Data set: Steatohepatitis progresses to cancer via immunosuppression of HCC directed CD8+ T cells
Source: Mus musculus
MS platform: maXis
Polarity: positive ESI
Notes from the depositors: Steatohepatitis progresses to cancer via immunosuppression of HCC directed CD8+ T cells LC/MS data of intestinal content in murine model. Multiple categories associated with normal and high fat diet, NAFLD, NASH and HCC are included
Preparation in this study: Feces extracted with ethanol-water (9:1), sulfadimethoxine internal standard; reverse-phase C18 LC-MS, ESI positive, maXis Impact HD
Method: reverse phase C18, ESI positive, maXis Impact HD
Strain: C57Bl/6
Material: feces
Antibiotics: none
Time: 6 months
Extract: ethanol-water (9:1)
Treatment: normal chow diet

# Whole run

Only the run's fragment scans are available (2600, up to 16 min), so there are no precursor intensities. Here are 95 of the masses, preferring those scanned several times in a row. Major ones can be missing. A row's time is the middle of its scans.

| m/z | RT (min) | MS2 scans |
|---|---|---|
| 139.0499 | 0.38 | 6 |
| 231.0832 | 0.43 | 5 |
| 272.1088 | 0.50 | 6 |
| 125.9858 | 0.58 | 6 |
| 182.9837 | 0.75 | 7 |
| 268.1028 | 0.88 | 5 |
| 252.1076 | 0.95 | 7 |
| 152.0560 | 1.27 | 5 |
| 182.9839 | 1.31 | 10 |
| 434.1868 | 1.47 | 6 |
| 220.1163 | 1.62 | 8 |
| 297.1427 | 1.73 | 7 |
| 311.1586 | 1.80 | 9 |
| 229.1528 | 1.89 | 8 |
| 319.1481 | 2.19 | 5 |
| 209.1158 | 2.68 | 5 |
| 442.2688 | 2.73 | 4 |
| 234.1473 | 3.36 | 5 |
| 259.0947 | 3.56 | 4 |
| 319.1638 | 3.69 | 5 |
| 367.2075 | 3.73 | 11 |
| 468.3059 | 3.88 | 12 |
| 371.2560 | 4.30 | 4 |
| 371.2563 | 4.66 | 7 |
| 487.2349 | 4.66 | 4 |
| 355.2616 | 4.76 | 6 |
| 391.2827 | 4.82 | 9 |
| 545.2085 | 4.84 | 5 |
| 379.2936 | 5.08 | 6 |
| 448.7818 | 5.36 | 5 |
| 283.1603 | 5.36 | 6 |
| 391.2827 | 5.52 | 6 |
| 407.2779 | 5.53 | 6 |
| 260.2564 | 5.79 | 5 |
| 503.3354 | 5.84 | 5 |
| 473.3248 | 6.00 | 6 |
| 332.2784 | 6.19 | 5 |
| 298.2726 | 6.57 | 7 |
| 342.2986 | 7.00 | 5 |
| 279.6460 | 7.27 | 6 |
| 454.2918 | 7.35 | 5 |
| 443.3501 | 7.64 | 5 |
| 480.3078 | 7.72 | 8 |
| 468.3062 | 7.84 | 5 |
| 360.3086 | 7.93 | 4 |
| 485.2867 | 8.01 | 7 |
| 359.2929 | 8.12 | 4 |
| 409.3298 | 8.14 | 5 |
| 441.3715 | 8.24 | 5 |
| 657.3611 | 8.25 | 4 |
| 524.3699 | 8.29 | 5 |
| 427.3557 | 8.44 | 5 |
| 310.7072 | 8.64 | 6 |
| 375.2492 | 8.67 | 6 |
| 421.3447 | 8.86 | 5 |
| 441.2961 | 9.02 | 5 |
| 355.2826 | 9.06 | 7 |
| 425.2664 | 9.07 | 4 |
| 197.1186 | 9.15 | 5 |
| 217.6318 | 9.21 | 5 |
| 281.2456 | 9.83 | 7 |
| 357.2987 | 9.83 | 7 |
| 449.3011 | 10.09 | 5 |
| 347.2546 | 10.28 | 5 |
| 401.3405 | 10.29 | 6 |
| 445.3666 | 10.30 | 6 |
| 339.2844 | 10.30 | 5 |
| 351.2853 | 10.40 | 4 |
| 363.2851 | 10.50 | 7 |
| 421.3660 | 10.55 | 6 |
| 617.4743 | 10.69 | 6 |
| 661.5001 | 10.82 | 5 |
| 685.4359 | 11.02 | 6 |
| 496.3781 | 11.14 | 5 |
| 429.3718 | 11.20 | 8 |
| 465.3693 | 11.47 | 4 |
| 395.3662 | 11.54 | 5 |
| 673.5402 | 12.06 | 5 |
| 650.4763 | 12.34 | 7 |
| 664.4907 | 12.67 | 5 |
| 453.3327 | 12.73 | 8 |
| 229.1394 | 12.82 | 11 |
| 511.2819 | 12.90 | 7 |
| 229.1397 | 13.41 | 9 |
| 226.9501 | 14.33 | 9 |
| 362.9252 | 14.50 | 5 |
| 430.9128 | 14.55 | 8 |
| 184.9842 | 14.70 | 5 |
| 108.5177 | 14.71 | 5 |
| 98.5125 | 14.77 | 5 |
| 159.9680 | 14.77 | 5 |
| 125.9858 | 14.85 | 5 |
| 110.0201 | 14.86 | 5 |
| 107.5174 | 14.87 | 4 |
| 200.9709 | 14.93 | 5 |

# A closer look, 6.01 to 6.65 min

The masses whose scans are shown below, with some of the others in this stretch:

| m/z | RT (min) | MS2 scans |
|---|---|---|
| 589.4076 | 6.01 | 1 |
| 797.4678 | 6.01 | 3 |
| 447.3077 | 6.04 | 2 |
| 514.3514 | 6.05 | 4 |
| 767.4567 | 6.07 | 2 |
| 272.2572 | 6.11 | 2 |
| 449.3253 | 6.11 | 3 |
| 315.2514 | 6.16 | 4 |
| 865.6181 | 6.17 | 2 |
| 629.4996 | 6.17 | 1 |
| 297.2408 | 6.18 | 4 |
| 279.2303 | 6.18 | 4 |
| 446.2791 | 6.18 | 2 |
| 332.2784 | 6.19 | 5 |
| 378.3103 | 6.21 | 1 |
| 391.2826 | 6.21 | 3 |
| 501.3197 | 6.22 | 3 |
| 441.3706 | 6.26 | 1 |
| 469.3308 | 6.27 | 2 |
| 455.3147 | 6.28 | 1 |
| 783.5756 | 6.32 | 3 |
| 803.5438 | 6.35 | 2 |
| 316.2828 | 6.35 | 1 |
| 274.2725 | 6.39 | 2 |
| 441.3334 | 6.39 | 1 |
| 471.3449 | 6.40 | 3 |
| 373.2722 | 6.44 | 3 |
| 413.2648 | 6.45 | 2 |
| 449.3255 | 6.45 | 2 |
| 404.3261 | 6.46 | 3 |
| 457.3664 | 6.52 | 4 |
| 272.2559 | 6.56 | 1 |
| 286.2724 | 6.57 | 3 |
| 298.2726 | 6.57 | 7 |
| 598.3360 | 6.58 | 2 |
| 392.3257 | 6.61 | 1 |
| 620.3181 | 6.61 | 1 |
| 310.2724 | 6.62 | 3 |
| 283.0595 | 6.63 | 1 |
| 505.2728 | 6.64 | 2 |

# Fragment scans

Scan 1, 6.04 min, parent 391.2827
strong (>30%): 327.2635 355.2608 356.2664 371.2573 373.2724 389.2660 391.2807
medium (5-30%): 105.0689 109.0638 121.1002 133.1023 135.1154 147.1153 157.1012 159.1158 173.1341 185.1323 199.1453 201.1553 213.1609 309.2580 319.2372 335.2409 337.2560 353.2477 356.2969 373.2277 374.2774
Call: Ion formula C24H39O4+; adduct and structure open.
Assigned peaks:
- 105.0689: C8H9+
- 109.0638: C7H9O+
- 121.1002: C9H13+
- 135.1154: C10H15+
- 147.1153: C11H15+
- 157.1012: C12H13+
- 159.1158: C12H15+
- 185.1323: C14H17+
- 309.2580: C23H33+
- 355.2608: C24H35O2+ (2 H2O lost)
- 373.2724: C24H37O3+ (H2O lost)
- 391.2807: precursor

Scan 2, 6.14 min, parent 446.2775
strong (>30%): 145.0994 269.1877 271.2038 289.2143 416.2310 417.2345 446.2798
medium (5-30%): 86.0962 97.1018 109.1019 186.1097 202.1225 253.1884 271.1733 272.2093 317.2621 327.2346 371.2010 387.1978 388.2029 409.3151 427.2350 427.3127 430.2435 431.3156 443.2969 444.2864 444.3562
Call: By mass alone: 109.1019 C8H13+, 97.1018 C7H13+, 86.0962 C5H12N+.

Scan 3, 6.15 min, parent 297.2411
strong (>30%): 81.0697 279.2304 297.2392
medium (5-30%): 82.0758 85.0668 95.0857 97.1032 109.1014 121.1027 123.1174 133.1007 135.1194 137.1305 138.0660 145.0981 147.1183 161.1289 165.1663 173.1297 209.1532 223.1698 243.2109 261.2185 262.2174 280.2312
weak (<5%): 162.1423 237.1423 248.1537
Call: Ion formula C18H33O3+; adduct and structure open. May be an in-source fragment.
Assigned peaks:
- 81.0697: C6H9+
- 95.0857: C7H11+
- 109.1014: C8H13+
- 123.1174: C9H15+
- 133.1007: C10H13+
- 209.1532: C13H21O2+ (C5H12O lost)
- 223.1698: C14H23O2+ (C4H10O lost)
- 243.2109: C18H27+ (3 H2O lost)
- 261.2185: C18H29O+ (2 H2O lost)
- 279.2304: C18H31O2+ (H2O lost)
- 297.2392: precursor

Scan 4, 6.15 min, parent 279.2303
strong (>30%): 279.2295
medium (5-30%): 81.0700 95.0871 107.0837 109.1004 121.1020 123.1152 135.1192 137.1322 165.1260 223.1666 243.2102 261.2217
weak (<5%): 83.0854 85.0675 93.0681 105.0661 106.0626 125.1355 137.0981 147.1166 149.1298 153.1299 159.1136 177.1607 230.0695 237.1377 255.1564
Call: Ion formula C18H31O2+; adduct and structure open.
Assigned peaks:
- 81.0700: C6H9+
- 83.0854: C6H11+
- 93.0681: C7H9+
- 107.0837: C8H11+
- 109.1004: C8H13+
- 121.1020: C9H13+
- 123.1152: C9H15+
- 137.1322: C10H17+
- 147.1166: C11H15+
- 165.1260: C11H17O+
- 223.1666: C14H23O2+ (C4H8 lost)
- 243.2102: C18H27+ (2 H2O lost)
- 261.2217: C18H29O+ (H2O lost)
- 279.2295: precursor

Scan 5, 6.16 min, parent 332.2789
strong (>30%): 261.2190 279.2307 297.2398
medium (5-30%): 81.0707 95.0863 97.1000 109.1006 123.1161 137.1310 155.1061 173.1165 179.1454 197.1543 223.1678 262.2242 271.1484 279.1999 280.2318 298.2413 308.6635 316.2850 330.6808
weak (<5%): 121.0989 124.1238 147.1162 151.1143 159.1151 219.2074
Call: C18H38NO4+; most likely C18H34O4 as [M+NH4]+. No structure assigned.
Assigned peaks:
- 81.0707: C6H9+
- 95.0863: C7H11+
- 97.1000: C7H13+
- 109.1006: C8H13+
- 123.1161: C9H15+
- 137.1310: C10H17+
- 147.1162: C11H15+
- 155.1061: C9H15O2+
- 159.1151: C12H15+
- 173.1165: C9H17O3+
- 261.2190: C18H29O+
- 279.2307: C18H31O2+ (2 H2O + NH3 lost)
- 297.2398: C18H33O3+ (H2O + NH3 lost)

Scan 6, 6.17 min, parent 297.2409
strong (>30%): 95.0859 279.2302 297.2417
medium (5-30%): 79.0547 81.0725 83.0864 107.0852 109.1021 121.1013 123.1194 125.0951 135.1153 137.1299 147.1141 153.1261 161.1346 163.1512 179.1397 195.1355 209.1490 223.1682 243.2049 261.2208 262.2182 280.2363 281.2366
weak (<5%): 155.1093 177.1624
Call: Comes out with scan 5, and the two masses fit one molecule, C18H34O4, as [M+NH4]+ there and [M+H-H2O]+ here. The ion is then C18H33O3+.
Assigned peaks:
- 79.0547: C6H7+
- 83.0864: C6H11+
- 95.0859: C7H11+
- 107.0852: C8H11+
- 109.1021: C8H13+
- 121.1013: C9H13+
- 125.0951: C8H13O+
- 135.1153: C10H15+
- 153.1261: C10H17O+
- 177.1624: C13H21+
- 195.1355: C12H19O2+
- 223.1682: C14H23O2+ (C4H10O lost)
- 261.2208: C18H29O+ (2 H2O lost)
- 279.2302: C18H31O2+ (H2O lost)
- 297.2417: precursor

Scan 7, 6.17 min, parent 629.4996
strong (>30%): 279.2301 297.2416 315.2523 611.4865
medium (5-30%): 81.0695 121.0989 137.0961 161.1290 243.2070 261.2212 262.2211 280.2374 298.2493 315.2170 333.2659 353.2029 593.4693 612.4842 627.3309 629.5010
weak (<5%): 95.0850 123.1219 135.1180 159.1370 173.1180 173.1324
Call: Comes out with scan 5, and the two masses fit one molecule, C18H34O4, as [M+NH4]+ there and [2M+H]+ here. So this ion is probably C36H69O8+.
Assigned peaks:
- 81.0695: C6H9+
- 95.0850: C7H11+
- 137.0961: C9H13O+
- 159.1370: C9H19O2+
- 173.1180: C9H17O3+
- 173.1324: C13H17+
- 261.2212: C18H29O+
- 279.2301: C18H31O2+
- 297.2416: C18H33O3+
- 315.2170: C17H31O5+
- 315.2523: C18H35O4+
- 611.4865: C36H67O7+ (H2O lost)
- 629.5010: precursor

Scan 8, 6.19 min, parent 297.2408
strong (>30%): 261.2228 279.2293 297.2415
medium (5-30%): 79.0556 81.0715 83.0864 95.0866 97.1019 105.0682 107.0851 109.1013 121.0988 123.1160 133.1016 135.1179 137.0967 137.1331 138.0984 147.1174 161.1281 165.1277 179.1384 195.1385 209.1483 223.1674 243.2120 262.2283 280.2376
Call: Appears at about the same time as scan 5, and the two masses fit one molecule, C18H34O4, as [M+NH4]+ there and [M+H-H2O]+ here. The ion is then C18H33O3+.
Assigned peaks:
- 83.0864: C6H11+
- 95.0866: C7H11+
- 97.1019: C7H13+
- 105.0682: C8H9+
- 107.0851: C8H11+
- 109.1013: C8H13+
- 123.1160: C9H15+
- 133.1016: C10H13+
- 137.0967: C9H13O+
- 137.1331: C10H17+
- 147.1174: C11H15+
- 165.1277: C11H17O+
- 195.1385: C12H19O2+
- 223.1674: C14H23O2+ (C4H10O lost)
- 243.2120: C18H27+ (3 H2O lost)
- 279.2293: C18H31O2+ (H2O lost)
- 297.2415: precursor

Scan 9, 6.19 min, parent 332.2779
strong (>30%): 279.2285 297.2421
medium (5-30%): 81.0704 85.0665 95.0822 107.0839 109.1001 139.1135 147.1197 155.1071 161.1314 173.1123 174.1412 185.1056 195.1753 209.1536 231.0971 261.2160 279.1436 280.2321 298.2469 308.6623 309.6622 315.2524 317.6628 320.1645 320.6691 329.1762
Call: C18H38NO4+; most likely C18H34O4 as [M+NH4]+. No structure assigned.
Assigned peaks:
- 81.0704: C6H9+
- 107.0839: C8H11+
- 109.1001: C8H13+
- 155.1071: C9H15O2+
- 161.1314: C12H17+
- 279.2285: C18H31O2+ (2 H2O + NH3 lost)
- 297.2421: C18H33O3+ (H2O + NH3 lost)
- 315.2524: C18H35O4+ (NH3 lost)

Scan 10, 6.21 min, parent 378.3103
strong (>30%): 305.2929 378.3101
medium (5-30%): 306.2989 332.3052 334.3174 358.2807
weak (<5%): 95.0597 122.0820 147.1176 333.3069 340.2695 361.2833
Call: C22H40N3O2+; most likely C22H39N3O2 as [M+H]+. No structure assigned.
Chance of each structure for C22H39N3O2 [M+H]+:
- CCCCCCCCCCCCCCCC1NC(C(=O)O)Cc2[nH]cnc21 (in silico): 0.19
- other: 0.81
Assigned peaks:
- 95.0597: C5H7N2+
- 147.1176: C11H15+
- 305.2929: C20H37N2+ (C2H3NO2 lost)
- 332.3052: C21H38N3+ (CH2O2 lost)
- 334.3174: C21H40N3+ (CO2 lost)
- 361.2833: C22H37N2O2+ (NH3 lost)
- 378.3101: precursor

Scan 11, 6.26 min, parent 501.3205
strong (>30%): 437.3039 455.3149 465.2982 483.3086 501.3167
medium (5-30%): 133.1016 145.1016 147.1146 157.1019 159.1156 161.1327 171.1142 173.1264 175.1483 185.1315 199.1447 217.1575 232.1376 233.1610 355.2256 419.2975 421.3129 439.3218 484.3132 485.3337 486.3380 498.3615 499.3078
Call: Ion formula C30H45O6+; adduct and structure open.
Assigned peaks:
- 133.1016: C10H13+
- 145.1016: C11H13+
- 157.1019: C12H13+
- 159.1156: C12H15+
- 161.1327: C12H17+
- 175.1483: C13H19+
- 185.1315: C14H17+
- 217.1575: C15H21O+
- 355.2256: C23H31O3+
- 437.3039: C29H41O3+ (CH2O2 + H2O lost)
- 439.3218: C29H43O3+ (CH2O3 lost)
- 455.3149: C29H43O4+ (CH2O2 lost)
- 465.2982: C30H41O4+ (2 H2O lost)
- 483.3086: C30H43O5+ (H2O lost)
- 501.3167: precursor

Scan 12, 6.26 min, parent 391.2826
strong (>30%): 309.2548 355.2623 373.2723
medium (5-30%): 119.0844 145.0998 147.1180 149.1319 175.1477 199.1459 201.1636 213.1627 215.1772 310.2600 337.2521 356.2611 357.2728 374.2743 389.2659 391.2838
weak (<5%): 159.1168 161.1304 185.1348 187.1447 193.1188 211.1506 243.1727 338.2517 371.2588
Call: C24H38O4, [M+H]+: 12-Ketolithocholic acid or an isomer (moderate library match). CC(CCC(=O)O)C1CCC2C3CCC4CC(O)CCC4(C)C3CC(=O)C12C.
Assigned peaks:
- 145.0998: C11H13+
- 149.1319: C11H17+
- 161.1304: C12H17+
- 199.1459: C15H19+
- 201.1636: C15H21+
- 213.1627: C16H21+
- 215.1772: C16H23+
- 309.2548: C23H33+
- 337.2521: C24H33O+ (3 H2O lost)
- 355.2623: C24H35O2+ (2 H2O lost)
- 373.2723: C24H37O3+ (H2O lost)
- 391.2838: precursor

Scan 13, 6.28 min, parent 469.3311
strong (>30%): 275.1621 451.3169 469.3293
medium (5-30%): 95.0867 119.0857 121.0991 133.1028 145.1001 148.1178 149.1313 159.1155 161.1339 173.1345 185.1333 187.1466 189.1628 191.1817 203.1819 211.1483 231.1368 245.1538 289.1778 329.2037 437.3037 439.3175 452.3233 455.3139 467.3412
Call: Ion formula C30H45O4+; adduct and structure open.
Assigned peaks:
- 119.0857: C9H11+
- 145.1001: C11H13+
- 149.1313: C11H17+
- 159.1155: C12H15+
- 185.1333: C14H17+
- 187.1466: C14H19+
- 189.1628: C14H21+
- 211.1483: C16H19+
- 231.1368: C15H19O2+
- 245.1538: C16H21O2+
- 275.1621: C17H23O3+
- 289.1778: C18H25O3+
- 437.3037: C29H41O3+ (CH4O lost)
- 439.3175: C29H43O3+ (CH2O lost)
- 451.3169: C30H43O3+ (H2O lost)
- 455.3139: C29H43O4+ (CH2 lost)
- 469.3293: precursor

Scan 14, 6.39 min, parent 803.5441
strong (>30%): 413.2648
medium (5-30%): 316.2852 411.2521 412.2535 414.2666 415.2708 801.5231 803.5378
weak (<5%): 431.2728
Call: Ion formula C48H76NaO8+; adduct and structure open.

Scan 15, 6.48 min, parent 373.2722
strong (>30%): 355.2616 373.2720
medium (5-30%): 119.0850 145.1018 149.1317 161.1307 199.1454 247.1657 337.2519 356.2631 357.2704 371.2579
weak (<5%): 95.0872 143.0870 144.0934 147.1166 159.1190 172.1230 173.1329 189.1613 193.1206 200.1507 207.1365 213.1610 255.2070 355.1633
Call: Ion formula C24H37O3+; adduct and structure open.
Assigned peaks:
- 119.0850: C9H11+
- 145.1018: C11H13+
- 147.1166: C11H15+
- 149.1317: C11H17+
- 161.1307: C12H17+
- 173.1329: C13H17+
- 193.1206: C12H17O2+
- 207.1365: C13H19O2+
- 337.2519: C24H33O+ (2 H2O lost)
- 355.2616: C24H35O2+ (H2O lost)
- 373.2720: precursor

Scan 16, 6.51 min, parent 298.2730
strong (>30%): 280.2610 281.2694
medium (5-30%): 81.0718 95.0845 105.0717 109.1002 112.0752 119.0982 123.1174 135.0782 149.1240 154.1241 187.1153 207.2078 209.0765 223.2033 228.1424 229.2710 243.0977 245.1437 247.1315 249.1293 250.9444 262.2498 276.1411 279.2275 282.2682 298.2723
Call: Ion formula C18H36NO2+; adduct and structure open.
Assigned peaks:
- 95.0845: C7H11+
- 109.1002: C8H13+
- 112.0752: C6H10NO+
- 123.1174: C9H15+
- 223.2033: C15H27O+ (C3H9NO lost)
- 262.2498: C18H32N+ (2 H2O lost)
- 280.2610: C18H34NO+ (H2O lost)
- 298.2723: precursor

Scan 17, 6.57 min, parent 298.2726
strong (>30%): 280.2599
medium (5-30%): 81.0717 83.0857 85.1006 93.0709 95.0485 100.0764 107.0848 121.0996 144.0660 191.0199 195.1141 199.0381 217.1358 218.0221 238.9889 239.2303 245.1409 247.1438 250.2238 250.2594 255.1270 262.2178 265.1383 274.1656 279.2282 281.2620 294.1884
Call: Ion formula C18H36NO2+; adduct and structure open.
Assigned peaks:
- 83.0857: C6H11+
- 85.1006: C6H13+
- 93.0709: C7H9+
- 95.0485: C6H7O+
- 100.0764: C5H10NO+
- 107.0848: C8H11+
- 121.0996: C9H13+
- 280.2599: C18H34NO+ (H2O lost)

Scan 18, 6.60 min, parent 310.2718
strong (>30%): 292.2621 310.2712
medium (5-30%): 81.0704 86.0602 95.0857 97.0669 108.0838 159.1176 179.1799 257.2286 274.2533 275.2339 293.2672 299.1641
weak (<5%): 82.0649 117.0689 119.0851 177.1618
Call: Ion formula C19H36NO2+; adduct and structure open.
Assigned peaks:
- 81.0704: C6H9+
- 82.0649: C5H8N+
- 86.0602: C4H8NO+
- 95.0857: C7H11+
- 117.0689: C9H9+
- 119.0851: C9H11+
- 159.1176: C12H15+
- 177.1618: C13H21+
- 179.1799: C13H23+
- 274.2533: C19H32N+ (2 H2O lost)
- 275.2339: C19H31O+ (H2O + NH3 lost)
- 292.2621: C19H34NO+ (H2O lost)
- 310.2712: precursor

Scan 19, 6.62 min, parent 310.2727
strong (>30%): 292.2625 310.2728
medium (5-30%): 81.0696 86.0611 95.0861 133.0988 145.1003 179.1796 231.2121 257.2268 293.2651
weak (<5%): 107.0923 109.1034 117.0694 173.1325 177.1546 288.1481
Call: Ion formula C19H36NO2+; adduct and structure open.
Assigned peaks:
- 81.0696: C6H9+
- 86.0611: C4H8NO+
- 95.0861: C7H11+
- 117.0694: C9H9+
- 145.1003: C11H13+
- 179.1796: C13H23+
- 257.2268: C19H29+ (2 H2O + NH3 lost)
- 292.2625: C19H34NO+ (H2O lost)
- 310.2728: precursor

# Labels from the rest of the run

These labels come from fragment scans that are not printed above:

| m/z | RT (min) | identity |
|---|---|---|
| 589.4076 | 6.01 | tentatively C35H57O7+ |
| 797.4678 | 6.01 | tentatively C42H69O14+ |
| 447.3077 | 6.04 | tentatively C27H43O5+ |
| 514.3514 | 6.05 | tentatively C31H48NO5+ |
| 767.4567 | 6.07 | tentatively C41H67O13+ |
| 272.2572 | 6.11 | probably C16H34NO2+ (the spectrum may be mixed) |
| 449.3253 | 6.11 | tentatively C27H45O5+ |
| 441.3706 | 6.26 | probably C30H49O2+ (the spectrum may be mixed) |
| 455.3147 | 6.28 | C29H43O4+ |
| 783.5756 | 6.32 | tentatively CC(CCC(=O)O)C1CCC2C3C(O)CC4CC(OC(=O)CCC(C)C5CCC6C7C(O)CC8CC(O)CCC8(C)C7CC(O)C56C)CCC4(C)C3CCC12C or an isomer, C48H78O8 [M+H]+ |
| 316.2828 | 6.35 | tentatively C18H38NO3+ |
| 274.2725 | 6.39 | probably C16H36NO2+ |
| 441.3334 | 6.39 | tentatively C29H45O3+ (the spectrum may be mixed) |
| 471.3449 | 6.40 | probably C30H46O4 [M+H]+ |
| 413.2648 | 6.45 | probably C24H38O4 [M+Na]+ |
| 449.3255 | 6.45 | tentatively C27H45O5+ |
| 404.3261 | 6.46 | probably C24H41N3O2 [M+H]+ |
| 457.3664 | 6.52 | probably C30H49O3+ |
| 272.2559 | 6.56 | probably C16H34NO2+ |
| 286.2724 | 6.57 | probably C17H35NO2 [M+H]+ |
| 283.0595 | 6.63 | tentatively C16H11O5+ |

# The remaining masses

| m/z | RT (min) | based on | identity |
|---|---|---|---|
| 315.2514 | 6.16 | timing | probably [M+H]+ of the molecule that gives 332.2784 (C18H34O4) |
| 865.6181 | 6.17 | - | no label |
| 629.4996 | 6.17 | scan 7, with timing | probably [2M+H]+ of the molecule that gives 332.2784 (C18H34O4) |
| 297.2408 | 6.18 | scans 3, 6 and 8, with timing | probably [M+H-H2O]+ of the molecule that gives 332.2784 (C18H34O4) |
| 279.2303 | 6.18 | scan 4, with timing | probably [M+H-2H2O]+ of the molecule that gives 332.2784 (C18H34O4) |
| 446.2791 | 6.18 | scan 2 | no label |
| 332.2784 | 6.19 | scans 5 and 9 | probably C18H34O4 [M+NH4]+ |
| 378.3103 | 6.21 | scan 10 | probably C22H39N3O2 [M+H]+ |
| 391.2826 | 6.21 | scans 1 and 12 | tentatively 12-Ketolithocholic acid or an isomer, C24H38O4 [M+H]+ |
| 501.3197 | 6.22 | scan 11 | C30H45O6+ |
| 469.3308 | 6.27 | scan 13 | C30H45O4+ |
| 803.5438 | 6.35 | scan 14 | C48H76NaO8+ |
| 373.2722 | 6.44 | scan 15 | C24H37O3+ |
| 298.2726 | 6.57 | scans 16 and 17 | C18H36NO2+ |
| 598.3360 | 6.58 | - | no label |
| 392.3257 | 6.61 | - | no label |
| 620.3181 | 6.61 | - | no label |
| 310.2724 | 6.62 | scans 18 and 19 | C19H36NO2+ |
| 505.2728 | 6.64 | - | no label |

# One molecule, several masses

- At 6.19 min, 5 masses probably come from one molecule, C18H34O4: 332.2784 [M+NH4]+, 315.2514 [M+H]+, 297.2408 [M+H-H2O]+, 279.2303 [M+H-2H2O]+ and 629.4996 [2M+H]+.